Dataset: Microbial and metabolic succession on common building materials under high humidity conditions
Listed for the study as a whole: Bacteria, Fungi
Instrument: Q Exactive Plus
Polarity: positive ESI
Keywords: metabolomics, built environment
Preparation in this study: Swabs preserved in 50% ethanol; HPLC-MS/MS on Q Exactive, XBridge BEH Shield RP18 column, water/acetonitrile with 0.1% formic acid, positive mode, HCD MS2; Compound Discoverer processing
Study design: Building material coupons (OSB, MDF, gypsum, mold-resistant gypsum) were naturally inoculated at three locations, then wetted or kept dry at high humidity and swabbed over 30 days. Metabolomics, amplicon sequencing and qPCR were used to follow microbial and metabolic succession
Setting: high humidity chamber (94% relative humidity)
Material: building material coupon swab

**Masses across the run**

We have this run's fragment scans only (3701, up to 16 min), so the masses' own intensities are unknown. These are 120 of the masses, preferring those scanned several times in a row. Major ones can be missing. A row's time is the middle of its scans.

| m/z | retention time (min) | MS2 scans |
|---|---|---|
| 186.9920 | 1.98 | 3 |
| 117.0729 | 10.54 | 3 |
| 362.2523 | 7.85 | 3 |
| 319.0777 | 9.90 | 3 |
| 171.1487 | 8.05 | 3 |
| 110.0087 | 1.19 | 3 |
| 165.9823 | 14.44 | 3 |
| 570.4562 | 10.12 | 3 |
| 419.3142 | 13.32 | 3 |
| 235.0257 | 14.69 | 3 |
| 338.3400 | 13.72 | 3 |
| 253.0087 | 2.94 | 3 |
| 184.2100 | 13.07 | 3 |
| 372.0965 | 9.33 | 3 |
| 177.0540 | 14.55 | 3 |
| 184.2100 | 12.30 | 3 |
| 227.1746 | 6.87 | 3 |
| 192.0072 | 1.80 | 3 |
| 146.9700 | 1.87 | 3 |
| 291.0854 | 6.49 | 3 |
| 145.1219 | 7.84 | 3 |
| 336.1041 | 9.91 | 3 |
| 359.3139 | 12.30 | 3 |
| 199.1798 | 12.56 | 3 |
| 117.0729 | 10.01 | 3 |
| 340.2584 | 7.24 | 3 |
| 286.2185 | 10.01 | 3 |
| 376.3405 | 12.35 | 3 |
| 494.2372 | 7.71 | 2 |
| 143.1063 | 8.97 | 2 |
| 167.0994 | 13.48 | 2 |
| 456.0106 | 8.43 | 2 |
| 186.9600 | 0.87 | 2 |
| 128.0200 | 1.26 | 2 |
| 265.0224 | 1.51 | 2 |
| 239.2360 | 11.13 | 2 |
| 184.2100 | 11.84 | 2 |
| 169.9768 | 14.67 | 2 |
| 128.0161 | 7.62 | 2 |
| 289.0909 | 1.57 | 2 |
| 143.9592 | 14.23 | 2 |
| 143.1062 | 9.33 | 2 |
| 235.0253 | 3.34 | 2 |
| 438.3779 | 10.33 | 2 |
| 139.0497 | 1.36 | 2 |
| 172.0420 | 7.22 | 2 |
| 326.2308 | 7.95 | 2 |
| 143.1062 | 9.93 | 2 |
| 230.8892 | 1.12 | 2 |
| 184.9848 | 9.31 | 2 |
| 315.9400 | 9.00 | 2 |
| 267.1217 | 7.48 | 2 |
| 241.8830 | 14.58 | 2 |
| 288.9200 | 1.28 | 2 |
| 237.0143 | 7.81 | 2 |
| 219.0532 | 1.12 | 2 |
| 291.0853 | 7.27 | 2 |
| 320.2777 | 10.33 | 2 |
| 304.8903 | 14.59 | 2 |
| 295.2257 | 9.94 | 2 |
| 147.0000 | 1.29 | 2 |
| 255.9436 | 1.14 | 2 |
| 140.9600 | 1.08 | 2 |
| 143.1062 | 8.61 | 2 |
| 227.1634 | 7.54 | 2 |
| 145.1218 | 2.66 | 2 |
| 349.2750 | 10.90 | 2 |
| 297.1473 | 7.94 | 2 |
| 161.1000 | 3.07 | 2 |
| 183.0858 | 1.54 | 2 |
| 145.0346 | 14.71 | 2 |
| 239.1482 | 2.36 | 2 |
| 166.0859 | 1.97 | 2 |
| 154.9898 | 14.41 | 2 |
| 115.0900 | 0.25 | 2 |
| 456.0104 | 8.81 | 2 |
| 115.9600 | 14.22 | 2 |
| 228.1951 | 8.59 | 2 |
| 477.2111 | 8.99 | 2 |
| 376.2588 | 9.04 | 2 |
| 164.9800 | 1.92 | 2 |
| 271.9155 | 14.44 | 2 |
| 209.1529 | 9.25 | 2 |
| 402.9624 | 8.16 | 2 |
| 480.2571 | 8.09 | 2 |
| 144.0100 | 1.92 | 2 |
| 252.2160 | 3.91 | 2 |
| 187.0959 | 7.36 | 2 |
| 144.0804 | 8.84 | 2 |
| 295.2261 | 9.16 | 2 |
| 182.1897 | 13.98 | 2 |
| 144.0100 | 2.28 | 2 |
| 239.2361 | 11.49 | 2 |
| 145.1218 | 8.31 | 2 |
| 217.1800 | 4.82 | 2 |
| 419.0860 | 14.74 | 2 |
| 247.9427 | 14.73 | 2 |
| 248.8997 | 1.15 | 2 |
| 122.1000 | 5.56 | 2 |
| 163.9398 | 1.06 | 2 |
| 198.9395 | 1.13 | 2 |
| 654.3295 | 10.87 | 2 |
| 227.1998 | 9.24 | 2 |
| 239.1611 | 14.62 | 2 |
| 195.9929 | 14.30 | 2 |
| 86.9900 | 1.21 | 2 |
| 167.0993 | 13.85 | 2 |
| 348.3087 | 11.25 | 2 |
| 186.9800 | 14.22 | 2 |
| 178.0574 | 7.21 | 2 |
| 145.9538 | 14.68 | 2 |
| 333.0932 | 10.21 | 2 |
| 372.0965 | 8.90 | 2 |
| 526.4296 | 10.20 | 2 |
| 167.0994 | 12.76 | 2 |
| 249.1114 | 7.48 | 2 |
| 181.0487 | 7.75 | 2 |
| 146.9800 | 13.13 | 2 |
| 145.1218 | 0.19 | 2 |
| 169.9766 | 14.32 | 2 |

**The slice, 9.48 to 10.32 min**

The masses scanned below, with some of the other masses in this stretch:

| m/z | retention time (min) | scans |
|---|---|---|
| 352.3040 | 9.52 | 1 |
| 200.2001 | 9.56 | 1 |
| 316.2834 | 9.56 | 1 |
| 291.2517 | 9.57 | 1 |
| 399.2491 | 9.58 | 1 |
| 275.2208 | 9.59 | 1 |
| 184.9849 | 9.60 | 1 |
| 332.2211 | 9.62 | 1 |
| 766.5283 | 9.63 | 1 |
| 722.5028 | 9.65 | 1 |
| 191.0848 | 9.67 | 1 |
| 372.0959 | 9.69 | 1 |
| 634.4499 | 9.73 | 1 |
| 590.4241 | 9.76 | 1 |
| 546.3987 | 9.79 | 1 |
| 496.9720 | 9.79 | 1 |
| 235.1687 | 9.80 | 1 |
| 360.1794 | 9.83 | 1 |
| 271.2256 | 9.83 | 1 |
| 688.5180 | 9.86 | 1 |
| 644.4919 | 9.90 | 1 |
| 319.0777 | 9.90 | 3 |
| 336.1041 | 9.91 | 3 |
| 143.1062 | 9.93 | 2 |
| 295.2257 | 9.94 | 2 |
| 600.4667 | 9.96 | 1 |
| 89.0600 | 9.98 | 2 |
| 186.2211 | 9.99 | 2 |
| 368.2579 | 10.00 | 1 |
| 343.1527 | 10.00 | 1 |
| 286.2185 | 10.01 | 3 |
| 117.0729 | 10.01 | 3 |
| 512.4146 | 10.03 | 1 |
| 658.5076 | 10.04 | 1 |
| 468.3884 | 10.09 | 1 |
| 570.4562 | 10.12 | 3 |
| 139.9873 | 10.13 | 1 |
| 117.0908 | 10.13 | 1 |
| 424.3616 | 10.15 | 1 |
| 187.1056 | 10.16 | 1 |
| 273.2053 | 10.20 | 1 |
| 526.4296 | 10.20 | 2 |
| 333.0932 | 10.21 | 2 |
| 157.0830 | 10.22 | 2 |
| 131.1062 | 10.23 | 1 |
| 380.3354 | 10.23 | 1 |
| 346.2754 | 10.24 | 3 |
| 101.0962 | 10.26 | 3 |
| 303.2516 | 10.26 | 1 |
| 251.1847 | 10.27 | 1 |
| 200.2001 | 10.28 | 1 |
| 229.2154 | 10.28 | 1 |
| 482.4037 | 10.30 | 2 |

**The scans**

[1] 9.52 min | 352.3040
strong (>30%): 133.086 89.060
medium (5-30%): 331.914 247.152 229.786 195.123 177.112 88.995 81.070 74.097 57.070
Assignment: Likely formula C18H38O5 ([M+NH4]+, ion C18H42NO5+). Likely class: Organooxygen compounds.
Peaks: 195.123: C8H19O5+; 81.070: C6H9+; 57.070: C4H9+
Structure candidates for C18H38O5 [M+NH4]+, most likely first: 2-[2-[2-(2-decan-2-yloxyethoxy)ethoxy]ethoxy]ethanol, CCCCCCCCC(C)OCCOCCOCCOCCO: 0.21; 2-[2-[2-(2-decoxyethoxy)ethoxy]ethoxy]ethanol, CCCCCCCCCCOCCOCCOCCOCCO: 0.08; 2-[2-[2-(2-decan-3-yloxyethoxy)ethoxy]ethoxy]ethanol, CCCCCCCC(CC)OCCOCCOCCOCCO: 0.04; 2-[2-[2-(2-decan-5-yloxyethoxy)ethoxy]ethoxy]ethanol, CCCCCC(CCCC)OCCOCCOCCOCCO: 0.03; none of these: 0.64

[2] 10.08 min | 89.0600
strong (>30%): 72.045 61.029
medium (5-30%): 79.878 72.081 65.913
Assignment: Ion formula C4H9O2+; adduct and structure open. This scan alone may not settle the call. Some main peaks are unassigned, so the spectrum may be mixed.

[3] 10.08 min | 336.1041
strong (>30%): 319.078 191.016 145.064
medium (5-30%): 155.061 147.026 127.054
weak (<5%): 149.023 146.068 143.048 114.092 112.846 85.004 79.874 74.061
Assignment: Best ion formula, uncertain: C20H18NO2S+.
Peaks: 319.078: C20H15O2S+ (NH3 lost); 191.016: C10H7O2S+; 147.026: C9H7S+; 145.064: C10H9O+; 127.054: C10H7+
Structure candidates for C20H14O2S [M+NH4]+, most likely first: 1-naphthalen-1-ylsulfonylnaphthalene, O=S(=O)(c1cccc2ccccc12)c1cccc2ccccc12: 0.21; 2-naphthalen-2-ylsulfonylnaphthalene, O=S(=O)(c1ccc2ccccc2c1)c1ccc2ccccc2c1: 0.11; 2-naphthalen-1-ylsulfonylnaphthalene, O=S(=O)(c1ccc2ccccc2c1)c1cccc2ccccc12: 0.06; none of these: 0.62

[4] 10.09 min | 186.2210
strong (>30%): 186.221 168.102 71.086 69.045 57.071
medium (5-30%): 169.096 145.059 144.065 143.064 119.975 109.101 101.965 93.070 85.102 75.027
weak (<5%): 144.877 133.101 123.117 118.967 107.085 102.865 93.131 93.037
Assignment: Ion formula C12H28N+; adduct and structure open.

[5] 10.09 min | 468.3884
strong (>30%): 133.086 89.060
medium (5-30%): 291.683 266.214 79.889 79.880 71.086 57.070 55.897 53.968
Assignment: Tentatively Hexaethylene glycol monododecyl ether, CCCCCCCCCCCCOCCOCCOCCOCCOCCOCCO or a related isomer (C24H50O7, [M+NH4]+). Likely class: Organooxygen compounds.
Peaks: 71.086: C5H11+; 57.070: C4H9+

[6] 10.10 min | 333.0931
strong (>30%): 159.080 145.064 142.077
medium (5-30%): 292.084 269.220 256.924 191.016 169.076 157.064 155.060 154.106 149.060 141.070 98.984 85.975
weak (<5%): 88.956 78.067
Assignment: Best ion formula, uncertain: C21H17O2S+.
Peaks: 191.016: C10H7O2S+; 159.080: C11H11O+; 157.064: C11H9O+; 149.060: C9H9O2+; 145.064: C10H9O+; 141.070: C11H9+

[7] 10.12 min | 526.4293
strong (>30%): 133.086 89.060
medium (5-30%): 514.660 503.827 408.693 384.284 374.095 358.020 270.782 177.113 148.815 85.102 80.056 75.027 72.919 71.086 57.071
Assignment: Tentatively CCCCCCCCCCCCCOCCOCCOCCOCCOCCOCCOCCO or a related isomer (C27H56O8, [M+NH4]+). Likely class: Organooxygen compounds.
Peaks: 85.102: C6H13+; 71.086: C5H11+; 57.071: C4H9+

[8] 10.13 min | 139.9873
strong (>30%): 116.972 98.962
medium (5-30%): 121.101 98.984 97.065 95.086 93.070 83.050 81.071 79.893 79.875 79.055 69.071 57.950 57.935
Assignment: Formula: undetermined. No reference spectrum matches.

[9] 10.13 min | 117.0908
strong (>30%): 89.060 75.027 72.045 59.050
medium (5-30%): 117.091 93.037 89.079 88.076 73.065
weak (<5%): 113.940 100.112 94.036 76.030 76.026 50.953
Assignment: Ion formula C6H13O2+; adduct and structure open. Possibly formed in the source. Some main peaks are unassigned, so the spectrum may be mixed.

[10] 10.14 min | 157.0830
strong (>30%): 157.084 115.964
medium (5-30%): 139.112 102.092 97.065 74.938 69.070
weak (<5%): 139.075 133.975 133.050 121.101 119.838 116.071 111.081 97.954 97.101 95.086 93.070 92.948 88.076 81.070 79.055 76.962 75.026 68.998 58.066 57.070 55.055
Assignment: Ion formula C6H14NaO3+; adduct and structure open. This ion alone may not settle the call. Some main peaks are unassigned, so the spectrum may be mixed.

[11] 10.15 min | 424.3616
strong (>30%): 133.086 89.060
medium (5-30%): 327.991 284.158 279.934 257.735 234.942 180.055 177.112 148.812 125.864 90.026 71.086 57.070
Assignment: Likely Laureth-5, CCCCCCCCCCCCOCCOCCOCCOCCOCCO or a close isomer (C22H46O6, [M+NH4]+). Likely class: Organooxygen compounds.
Peaks: 71.086: C5H11+; 57.070: C4H9+

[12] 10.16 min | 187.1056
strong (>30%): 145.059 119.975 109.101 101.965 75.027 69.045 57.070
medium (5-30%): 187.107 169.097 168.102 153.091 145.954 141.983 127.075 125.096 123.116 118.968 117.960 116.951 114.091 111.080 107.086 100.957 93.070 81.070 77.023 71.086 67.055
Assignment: Best ion formula, uncertain: C8H15N2O3+. The call may need more than this one scan.

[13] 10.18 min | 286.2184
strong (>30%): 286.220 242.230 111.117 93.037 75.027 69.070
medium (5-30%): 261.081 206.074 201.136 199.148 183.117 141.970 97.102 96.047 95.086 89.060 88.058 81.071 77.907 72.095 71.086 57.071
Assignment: Formula candidates: C16H32NOS+ 0.74. Top candidate: [M+H]+ of C16H31NOS. Under C16H32NOS+: peaks explained: 111.117 C8H15+, 97.102 C7H13+, 95.086 C7H11+, 93.037 C3H9OS+, 81.071 C6H9+, 75.027 C3H7S+, 71.086 C5H11+, 69.070 C5H9+, 57.071 C4H9+. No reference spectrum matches.

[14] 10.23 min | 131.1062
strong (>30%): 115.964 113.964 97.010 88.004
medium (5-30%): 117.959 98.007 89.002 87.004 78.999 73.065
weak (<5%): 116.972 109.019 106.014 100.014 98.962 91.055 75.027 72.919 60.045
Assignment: Likely formula C7H14O2 ([M+H]+, ion C7H15O2+). Some main peaks are unassigned, so the spectrum may be mixed.

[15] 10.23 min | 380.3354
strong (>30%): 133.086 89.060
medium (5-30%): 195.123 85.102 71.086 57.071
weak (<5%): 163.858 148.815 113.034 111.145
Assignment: Likely 3,6,9,12-Tetraoxatetracosan-1-ol, CCCCCCCCCCCCOCCOCCOCCOCCO or a close isomer (C20H42O5, [M+NH4]+). Likely class: Organooxygen compounds.
Peaks: 195.123: C8H19O5+; 85.102: C6H13+; 71.086: C5H11+; 57.071: C4H9+

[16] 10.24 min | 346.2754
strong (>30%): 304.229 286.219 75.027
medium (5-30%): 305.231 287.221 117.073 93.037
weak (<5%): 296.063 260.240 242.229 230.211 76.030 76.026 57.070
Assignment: Neutral losses: C3H6 to 304.229. Formula candidates: C19H40NO2S+ 0.12. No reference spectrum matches.

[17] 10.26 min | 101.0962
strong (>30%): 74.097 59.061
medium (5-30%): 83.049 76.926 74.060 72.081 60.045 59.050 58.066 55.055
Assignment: Likely formula C6H12O ([M+H]+, ion C6H13O+). Some main peaks are unassigned, so the spectrum may be mixed.

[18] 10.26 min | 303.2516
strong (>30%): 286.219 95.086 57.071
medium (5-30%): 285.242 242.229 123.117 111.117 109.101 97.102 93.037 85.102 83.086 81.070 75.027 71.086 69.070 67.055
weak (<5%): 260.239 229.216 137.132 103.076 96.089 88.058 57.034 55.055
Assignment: Ion formula C17H35O4+; adduct and structure open. Likely class: Glycerolipids.
Peaks: 285.242: C17H33O3+ (H2O lost); 229.216: C14H29O2+ (C3H6O2 lost); 123.117: C9H15+; 111.117: C8H15+; 109.101: C8H13+; 97.102: C7H13+; 95.086: C7H11+; 85.102: C6H13+; 83.086: C6H11+; 81.070: C6H9+; 71.086: C5H11+; 69.070: C5H9+; 67.055: C5H7+; 57.071: C4H9+; 55.055: C4H7+

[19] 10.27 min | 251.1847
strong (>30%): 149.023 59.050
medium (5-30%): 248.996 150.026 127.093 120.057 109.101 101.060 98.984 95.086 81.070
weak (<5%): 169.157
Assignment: Small ions: 109.101 C8H13+, 95.086 C7H11+, 81.070 C6H9+, 59.050 C3H7O+. Formula: undetermined. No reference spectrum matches.

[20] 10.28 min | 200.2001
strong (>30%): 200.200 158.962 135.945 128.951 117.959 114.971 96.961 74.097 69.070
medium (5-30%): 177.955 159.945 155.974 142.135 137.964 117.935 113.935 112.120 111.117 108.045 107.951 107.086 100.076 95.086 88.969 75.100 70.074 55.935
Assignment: Likely formula C12H25NO ([M+H]+, ion C12H26NO+). Some main peaks are unassigned, so the spectrum may be mixed.

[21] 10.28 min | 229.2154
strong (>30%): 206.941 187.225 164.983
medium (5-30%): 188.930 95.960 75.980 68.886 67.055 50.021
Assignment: Likely formula C14H28O2 ([M+H]+, ion C14H29O2+).

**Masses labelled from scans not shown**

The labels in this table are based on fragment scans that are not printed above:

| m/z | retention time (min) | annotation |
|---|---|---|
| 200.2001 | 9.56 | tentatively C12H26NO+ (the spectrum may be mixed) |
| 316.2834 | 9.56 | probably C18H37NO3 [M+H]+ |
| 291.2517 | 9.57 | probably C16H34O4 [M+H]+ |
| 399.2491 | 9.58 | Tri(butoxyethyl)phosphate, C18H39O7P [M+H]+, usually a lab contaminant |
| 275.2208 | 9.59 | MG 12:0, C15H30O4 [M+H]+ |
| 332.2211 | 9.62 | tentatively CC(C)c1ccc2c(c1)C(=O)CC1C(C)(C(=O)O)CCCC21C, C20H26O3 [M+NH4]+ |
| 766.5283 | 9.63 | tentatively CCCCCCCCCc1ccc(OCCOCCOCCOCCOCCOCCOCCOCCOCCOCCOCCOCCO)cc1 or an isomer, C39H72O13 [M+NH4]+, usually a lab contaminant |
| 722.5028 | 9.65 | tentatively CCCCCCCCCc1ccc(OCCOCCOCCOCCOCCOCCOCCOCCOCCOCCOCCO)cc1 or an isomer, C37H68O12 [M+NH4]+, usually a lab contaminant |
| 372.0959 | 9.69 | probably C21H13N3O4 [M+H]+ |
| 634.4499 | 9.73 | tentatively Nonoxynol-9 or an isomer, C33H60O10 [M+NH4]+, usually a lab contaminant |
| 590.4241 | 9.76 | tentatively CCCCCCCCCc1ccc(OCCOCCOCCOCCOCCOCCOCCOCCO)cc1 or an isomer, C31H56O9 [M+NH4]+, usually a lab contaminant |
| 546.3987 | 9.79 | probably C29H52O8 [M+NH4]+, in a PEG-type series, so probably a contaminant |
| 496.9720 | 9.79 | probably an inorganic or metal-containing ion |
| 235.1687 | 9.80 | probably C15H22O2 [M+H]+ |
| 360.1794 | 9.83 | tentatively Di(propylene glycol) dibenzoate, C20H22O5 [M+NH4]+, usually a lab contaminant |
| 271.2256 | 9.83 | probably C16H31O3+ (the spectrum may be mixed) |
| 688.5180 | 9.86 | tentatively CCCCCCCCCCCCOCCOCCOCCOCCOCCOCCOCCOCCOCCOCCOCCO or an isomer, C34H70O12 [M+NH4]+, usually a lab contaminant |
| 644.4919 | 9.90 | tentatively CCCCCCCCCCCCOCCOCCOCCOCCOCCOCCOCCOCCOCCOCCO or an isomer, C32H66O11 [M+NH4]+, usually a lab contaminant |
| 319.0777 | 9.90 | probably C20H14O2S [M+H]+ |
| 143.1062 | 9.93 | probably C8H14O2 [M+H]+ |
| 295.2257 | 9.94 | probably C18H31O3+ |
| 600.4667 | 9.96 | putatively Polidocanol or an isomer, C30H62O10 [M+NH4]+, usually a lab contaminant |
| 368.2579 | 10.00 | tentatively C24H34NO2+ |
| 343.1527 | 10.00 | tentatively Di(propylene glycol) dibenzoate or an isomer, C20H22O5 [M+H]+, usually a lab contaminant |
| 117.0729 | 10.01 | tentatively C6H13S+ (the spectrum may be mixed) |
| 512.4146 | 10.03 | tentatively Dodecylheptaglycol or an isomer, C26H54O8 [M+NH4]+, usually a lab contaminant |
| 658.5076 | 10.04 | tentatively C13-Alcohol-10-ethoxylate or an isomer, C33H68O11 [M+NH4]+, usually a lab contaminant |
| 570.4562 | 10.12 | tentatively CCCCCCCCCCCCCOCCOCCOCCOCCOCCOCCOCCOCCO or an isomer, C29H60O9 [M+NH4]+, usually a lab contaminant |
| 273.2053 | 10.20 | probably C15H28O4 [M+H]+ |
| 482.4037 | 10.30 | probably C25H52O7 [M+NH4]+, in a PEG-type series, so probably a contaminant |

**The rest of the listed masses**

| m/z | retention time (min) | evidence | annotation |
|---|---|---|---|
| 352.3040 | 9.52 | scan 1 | probably C18H38O5 [M+NH4]+ |
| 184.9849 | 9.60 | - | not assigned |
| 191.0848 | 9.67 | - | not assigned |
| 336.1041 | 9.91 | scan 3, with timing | probably [M+NH4]+ of the molecule that gives 319.0777 (C20H14O2S) |
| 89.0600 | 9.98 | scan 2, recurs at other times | probably C4H9O2+ (the spectrum may be mixed) (perhaps background, or a peak's tail) |
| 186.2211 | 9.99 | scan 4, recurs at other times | probably C12H28N+ (perhaps background, or a peak's tail) |
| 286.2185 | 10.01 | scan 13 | not assigned |
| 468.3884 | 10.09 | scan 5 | tentatively Hexaethylene glycol monododecyl ether or an isomer, C24H50O7 [M+NH4]+, usually a lab contaminant |
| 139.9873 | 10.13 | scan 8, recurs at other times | not assigned (perhaps background, or a peak's tail) |
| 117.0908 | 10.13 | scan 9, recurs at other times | probably C6H13O2+ (the spectrum may be mixed) (perhaps background, or a peak's tail) |
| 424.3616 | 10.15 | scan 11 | likely Laureth-5 or an isomer, C22H46O6 [M+NH4]+, usually a lab contaminant |
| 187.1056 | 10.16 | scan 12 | tentatively C8H15N2O3+ |
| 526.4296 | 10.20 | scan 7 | tentatively CCCCCCCCCCCCCOCCOCCOCCOCCOCCOCCOCCO or an isomer, C27H56O8 [M+NH4]+, usually a lab contaminant |
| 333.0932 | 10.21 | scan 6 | tentatively C21H17O2S+ |
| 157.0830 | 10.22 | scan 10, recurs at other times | probably C6H14NaO3+ (the spectrum may be mixed) (perhaps background, or a peak's tail) |
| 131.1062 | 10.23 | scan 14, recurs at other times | probably C7H14O2 [M+H]+ (the spectrum may be mixed) (perhaps background, or a peak's tail) |
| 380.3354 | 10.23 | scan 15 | likely 3,6,9,12-Tetraoxatetracosan-1-ol or an isomer, C20H42O5 [M+NH4]+, usually a lab contaminant |
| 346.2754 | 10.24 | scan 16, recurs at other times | not assigned (perhaps background, or a peak's tail) |
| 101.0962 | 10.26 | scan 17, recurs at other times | probably C6H12O [M+H]+ (the spectrum may be mixed) (perhaps background, or a peak's tail) |
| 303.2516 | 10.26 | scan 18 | C17H35O4+ |
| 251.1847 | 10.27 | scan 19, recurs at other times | not assigned (perhaps background, or a peak's tail) |
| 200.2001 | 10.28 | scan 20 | probably C12H25NO [M+H]+ (the spectrum may be mixed) |
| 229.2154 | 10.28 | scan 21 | probably C14H28O2 [M+H]+ |

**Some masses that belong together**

- At 9.90 min, 2 masses probably come from one molecule, C20H14O2S: 319.0777 [M+H]+ and 336.1041 [M+NH4]+.